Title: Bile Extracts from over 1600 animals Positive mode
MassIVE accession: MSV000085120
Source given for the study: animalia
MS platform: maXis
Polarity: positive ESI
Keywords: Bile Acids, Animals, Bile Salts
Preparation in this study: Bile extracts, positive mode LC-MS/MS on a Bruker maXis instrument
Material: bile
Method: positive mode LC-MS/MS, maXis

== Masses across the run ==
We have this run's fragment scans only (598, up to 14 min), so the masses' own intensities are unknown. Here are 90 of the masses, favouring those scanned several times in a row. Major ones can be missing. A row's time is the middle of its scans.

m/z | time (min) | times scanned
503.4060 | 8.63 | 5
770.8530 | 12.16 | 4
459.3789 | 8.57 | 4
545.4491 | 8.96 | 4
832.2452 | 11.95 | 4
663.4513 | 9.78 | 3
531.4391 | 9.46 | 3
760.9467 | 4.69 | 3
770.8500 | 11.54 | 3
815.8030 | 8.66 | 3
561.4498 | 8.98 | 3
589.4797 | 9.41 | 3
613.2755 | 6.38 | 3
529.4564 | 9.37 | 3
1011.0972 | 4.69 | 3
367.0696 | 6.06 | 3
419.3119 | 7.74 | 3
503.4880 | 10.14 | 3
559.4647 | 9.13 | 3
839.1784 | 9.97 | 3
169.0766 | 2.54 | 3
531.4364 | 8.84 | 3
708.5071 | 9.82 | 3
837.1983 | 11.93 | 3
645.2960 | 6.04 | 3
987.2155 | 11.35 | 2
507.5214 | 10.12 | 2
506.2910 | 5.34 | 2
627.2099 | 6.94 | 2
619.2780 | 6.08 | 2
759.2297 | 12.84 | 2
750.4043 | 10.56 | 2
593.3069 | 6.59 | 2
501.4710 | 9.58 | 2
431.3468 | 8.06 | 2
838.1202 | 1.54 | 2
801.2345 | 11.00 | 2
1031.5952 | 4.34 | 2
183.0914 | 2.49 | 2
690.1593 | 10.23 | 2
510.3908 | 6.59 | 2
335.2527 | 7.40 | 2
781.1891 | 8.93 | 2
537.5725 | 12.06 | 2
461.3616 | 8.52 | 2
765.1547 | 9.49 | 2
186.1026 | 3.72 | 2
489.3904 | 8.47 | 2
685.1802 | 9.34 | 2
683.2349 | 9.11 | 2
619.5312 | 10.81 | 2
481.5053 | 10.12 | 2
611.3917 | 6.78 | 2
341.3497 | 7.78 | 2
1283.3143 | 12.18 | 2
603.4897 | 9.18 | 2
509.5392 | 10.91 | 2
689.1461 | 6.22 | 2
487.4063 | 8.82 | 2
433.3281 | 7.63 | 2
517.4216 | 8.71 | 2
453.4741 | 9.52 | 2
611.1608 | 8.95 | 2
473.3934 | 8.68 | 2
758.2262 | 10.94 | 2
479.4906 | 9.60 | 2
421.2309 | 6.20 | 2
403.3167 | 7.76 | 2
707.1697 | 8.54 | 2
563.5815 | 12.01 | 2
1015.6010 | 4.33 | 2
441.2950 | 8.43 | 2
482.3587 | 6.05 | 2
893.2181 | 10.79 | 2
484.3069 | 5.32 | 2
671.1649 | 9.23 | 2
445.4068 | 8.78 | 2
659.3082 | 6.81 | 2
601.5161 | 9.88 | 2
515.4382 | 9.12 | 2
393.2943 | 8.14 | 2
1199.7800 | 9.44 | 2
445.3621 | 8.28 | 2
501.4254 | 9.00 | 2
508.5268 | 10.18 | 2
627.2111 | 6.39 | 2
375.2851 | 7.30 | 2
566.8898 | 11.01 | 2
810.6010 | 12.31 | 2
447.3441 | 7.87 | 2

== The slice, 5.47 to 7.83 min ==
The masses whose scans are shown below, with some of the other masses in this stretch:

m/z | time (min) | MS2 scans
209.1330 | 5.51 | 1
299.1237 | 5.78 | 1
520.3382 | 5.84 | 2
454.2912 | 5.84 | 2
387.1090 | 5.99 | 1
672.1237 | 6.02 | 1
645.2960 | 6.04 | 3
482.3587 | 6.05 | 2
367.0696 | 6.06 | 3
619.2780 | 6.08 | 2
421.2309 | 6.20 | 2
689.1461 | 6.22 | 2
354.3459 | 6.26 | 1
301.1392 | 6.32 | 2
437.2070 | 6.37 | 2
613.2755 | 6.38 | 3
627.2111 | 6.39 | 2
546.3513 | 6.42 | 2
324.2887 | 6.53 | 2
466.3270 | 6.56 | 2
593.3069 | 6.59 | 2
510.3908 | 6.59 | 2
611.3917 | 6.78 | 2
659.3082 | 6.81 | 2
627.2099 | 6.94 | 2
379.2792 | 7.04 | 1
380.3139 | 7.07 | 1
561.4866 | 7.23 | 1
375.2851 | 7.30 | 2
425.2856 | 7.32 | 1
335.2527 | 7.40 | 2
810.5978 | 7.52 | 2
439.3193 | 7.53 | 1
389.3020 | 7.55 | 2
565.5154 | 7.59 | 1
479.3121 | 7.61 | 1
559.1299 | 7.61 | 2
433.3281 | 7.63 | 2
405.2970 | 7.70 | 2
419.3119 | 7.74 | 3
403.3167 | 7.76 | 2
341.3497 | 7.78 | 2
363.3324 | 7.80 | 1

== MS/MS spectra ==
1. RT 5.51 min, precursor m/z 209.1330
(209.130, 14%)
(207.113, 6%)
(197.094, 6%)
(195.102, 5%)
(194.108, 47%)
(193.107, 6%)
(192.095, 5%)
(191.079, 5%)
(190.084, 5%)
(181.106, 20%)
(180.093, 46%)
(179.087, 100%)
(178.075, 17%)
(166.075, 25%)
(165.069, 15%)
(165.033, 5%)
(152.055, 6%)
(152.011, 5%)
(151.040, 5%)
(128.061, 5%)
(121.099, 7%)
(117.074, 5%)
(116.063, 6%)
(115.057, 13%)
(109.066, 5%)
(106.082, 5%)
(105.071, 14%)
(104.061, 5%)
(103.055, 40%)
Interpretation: Tentative composition C16H17+. The call may need more than this one scan.

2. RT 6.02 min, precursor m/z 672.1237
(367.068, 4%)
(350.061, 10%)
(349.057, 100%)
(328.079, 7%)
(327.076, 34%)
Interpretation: Ranked ion formulas (unconfirmed): C24H34NO17S2+ 0.14.

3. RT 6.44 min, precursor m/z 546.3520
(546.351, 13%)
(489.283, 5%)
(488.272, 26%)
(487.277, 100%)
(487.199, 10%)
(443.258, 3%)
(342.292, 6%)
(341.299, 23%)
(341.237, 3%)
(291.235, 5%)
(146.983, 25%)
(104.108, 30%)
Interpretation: Tentatively the lipid LPC 18:0 (C26H54NO7P, [M+Na]+). (p = 0.51).
Peak formulas, by exact mass:
546.351 C26H54NNaO7P+ (precursor)
488.272 C22H44NNaO7P+ (C4H10 lost)
487.277 C23H45NaO7P+ (C3H9N lost)
104.108 C5H14NO+

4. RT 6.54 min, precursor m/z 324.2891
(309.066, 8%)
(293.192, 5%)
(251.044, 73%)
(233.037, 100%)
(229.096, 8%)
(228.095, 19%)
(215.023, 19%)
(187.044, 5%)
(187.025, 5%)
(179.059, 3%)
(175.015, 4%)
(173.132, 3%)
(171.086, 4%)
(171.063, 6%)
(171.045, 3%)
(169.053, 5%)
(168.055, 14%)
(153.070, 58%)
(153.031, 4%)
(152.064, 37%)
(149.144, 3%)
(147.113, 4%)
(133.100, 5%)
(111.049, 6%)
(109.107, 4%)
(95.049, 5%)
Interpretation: The ion is C20H38NO2+. This scan alone may not settle the call. Some main peaks are unassigned, so the spectrum may be mixed.

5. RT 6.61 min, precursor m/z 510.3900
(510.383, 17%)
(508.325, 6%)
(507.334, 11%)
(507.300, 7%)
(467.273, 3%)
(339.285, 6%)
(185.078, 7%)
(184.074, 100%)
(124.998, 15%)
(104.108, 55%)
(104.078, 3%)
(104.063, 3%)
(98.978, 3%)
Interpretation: Likely formula C26H56NO6P ([M+H]+, ion C26H57NO6P+). (p = 0.82). Class: Glycerophospholipids. This scan alone may not settle the call.
Peak formulas, by exact mass:
184.074 C5H15NO4P+

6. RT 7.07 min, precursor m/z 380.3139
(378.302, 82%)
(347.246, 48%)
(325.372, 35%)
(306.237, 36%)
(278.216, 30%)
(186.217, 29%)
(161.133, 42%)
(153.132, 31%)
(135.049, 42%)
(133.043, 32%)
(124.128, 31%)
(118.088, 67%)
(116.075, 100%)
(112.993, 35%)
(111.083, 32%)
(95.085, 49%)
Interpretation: Tentative composition C23H42NO3+.

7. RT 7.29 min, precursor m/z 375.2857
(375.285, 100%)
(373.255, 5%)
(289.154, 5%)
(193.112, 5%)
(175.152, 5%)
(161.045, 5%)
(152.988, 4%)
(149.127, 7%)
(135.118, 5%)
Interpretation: Tentative composition C22H40NaO3+. This ion alone may not settle the call.

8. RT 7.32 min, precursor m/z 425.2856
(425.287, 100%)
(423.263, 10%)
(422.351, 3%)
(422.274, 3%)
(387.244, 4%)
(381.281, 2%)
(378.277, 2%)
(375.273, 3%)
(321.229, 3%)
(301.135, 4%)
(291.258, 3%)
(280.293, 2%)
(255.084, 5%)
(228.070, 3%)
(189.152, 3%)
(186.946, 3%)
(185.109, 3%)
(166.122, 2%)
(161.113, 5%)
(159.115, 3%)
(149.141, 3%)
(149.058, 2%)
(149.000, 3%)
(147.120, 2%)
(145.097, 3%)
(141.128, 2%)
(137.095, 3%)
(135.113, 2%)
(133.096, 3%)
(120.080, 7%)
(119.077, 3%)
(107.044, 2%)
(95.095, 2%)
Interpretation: Small ions: 149.141 C5H17N4O+, 141.128 C9H17O+, 133.096 C5H13N2O2+.

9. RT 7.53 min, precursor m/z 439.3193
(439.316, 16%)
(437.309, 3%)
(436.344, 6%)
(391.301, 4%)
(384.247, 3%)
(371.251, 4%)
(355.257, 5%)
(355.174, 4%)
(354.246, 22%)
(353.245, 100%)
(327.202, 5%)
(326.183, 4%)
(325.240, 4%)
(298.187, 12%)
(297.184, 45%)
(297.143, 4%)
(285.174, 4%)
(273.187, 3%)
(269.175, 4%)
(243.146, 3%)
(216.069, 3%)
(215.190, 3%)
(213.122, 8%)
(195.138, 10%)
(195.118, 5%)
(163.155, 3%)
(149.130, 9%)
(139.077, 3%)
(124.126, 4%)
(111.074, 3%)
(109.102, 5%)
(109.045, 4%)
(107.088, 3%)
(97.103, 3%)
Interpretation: Tentative composition C29H43O3+. (p = 0.54).
Peak formulas, by exact mass:
353.245 C24H33O2+ (C5H10O lost)
297.184 C20H25O2+ (C9H18O lost)
195.138 C12H19O2+
195.118 C15H15+
109.102 C8H13+

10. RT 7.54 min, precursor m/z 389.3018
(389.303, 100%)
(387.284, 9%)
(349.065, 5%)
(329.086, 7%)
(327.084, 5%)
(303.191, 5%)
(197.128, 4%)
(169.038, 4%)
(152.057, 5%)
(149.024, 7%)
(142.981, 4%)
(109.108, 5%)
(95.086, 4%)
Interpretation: Tentative composition C25H41O3+. This scan alone may not settle the call.

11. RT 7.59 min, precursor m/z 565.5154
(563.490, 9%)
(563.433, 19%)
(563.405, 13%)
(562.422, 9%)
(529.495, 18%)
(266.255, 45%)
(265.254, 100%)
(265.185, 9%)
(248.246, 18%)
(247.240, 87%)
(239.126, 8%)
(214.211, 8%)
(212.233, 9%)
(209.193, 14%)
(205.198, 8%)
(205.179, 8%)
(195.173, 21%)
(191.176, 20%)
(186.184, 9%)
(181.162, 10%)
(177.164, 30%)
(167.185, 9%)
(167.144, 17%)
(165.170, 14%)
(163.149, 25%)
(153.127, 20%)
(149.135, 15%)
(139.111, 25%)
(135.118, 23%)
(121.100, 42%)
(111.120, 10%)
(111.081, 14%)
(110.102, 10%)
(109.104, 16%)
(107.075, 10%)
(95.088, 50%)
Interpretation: The ion is C36H69O4+. (p = 0.94). Class: Fatty Acyls. This scan alone may not settle the call.
Peak formulas, by exact mass:
529.495 C36H65O2+ (2 H2O lost)
265.254 C18H33O+
247.240 C18H31+
205.179 C11H25O3+
195.173 C13H23O+
177.164 C13H21+
163.149 C12H19+
153.127 C10H17O+
139.111 C9H15O+
135.118 C10H15+
121.100 C9H13+
111.081 C7H11O+

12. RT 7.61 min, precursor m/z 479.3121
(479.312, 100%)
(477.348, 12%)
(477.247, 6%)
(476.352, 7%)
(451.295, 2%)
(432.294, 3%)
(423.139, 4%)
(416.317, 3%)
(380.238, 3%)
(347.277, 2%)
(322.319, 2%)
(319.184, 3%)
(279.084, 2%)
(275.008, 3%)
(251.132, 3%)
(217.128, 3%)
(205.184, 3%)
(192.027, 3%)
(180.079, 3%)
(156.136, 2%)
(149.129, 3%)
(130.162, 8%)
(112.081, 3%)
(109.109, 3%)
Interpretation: Tentative composition C24H48O7P+. This ion alone may not settle the call.

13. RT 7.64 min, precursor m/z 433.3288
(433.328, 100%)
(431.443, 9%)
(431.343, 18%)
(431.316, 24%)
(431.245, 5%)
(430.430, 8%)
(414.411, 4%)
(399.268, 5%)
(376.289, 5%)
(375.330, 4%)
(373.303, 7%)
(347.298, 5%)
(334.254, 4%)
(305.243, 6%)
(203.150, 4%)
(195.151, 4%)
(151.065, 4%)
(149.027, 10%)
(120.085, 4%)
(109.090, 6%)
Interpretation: Tentative composition C27H45O4+. This ion alone may not settle the call.

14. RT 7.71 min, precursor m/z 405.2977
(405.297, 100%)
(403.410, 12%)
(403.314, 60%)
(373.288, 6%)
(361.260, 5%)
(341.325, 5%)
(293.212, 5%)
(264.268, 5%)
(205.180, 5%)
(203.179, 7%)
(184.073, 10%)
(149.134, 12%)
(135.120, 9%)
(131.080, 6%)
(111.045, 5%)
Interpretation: Small ions: 131.080 C5H11N2O2+, 111.045 C6H7O2+.

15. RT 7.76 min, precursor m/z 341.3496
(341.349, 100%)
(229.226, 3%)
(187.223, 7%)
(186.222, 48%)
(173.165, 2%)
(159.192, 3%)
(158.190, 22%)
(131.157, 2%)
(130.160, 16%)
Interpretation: Likely 1-dodecyl-3-octylurea, CCCCCCCCCCCCNC(=O)NCCCCCCCC or a close isomer (C21H44N2O, [M+H]+). (p = 0.73). Class: Organic carbonic acids and derivatives.
Peak formulas, by exact mass:
341.349 C21H45N2O+ (precursor)
229.226 C13H29N2O+ (C8H16 lost)
186.222 C12H28N+ (C9H17NO lost)
158.190 C10H24N+ (C11H21NO lost)
130.160 C8H20N+

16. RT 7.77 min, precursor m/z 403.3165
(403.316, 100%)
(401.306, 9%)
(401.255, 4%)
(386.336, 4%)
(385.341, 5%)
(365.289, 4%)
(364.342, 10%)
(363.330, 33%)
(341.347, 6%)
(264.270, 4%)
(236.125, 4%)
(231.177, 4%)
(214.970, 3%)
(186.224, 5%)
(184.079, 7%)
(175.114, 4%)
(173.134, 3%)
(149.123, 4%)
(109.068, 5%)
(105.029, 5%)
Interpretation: Tentative composition C24H44NaO3+. This ion alone may not settle the call.

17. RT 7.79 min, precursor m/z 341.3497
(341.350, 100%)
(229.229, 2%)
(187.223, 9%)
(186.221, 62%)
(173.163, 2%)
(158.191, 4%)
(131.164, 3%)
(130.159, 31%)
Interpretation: Likely 1-dodecyl-3-octylurea, CCCCCCCCCCCCNC(=O)NCCCCCCCC or a close isomer (C21H44N2O, [M+H]+). (p = 0.74). Class: Organic carbonic acids and derivatives.
Peak formulas, by exact mass:
341.350 C21H45N2O+ (precursor)
186.221 C12H28N+ (C9H17NO lost)
158.191 C10H24N+ (C11H21NO lost)
130.159 C8H20N+

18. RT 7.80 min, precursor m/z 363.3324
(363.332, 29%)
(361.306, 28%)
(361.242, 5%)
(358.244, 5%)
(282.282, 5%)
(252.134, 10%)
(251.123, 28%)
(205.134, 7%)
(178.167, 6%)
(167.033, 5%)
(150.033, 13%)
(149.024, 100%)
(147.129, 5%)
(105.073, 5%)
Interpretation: Comes out with scan 15, and together they fit one molecule, C21H44N2O, as [M+H]+ there and [M+Na]+ here. That would make the ion C21H44N2NaO+.

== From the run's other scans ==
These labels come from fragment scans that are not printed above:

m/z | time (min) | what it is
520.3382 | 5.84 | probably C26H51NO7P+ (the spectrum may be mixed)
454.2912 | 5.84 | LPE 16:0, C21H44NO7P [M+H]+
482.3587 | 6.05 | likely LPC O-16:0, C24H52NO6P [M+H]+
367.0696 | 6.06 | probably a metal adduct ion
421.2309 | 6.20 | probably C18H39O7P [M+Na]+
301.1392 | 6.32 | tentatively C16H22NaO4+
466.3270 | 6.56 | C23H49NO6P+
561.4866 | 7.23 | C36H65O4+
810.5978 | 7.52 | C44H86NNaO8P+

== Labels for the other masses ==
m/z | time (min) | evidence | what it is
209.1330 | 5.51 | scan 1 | tentatively C16H17+
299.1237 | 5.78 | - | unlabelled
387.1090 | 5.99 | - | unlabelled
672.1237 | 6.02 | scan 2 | unlabelled
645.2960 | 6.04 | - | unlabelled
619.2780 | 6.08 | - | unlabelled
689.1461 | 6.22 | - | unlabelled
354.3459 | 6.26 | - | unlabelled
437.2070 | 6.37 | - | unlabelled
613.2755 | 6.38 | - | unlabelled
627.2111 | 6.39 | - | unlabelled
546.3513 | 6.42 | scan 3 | tentatively LPC 18:0, C26H54NO7P [M+Na]+
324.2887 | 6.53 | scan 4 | probably C20H38NO2+ (the spectrum may be mixed)
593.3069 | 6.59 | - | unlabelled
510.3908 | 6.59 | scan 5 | probably C26H56NO6P [M+H]+
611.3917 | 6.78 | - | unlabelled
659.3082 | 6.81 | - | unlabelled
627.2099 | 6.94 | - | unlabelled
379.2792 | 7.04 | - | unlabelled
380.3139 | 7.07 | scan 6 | tentatively C23H42NO3+
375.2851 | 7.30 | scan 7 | tentatively C22H40NaO3+
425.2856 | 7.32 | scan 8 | unlabelled
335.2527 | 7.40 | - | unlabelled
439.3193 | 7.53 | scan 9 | tentatively C29H43O3+
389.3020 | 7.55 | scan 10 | tentatively C25H41O3+
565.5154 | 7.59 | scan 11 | probably C36H69O4+
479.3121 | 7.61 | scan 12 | tentatively C24H48O7P+
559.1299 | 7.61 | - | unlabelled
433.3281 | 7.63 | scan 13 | tentatively C27H45O4+
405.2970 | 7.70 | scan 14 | unlabelled
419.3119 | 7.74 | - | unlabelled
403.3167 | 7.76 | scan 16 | tentatively C24H44NaO3+
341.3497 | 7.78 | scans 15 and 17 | likely 1-dodecyl-3-octylurea or an isomer, C21H44N2O [M+H]+, usually a lab contaminant
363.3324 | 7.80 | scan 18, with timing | probably [M+Na]+ of the molecule that gives 341.3497 (likely 1-dodecyl-3-octylurea or an isomer), usually a lab contaminant

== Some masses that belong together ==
- At 7.78 min, 2 masses probably come from one molecule, likely 1-dodecyl-3-octylurea or an isomer (C21H44N2O), usually a lab contaminant: 341.3497 [M+H]+ and 363.3324 [M+Na]+.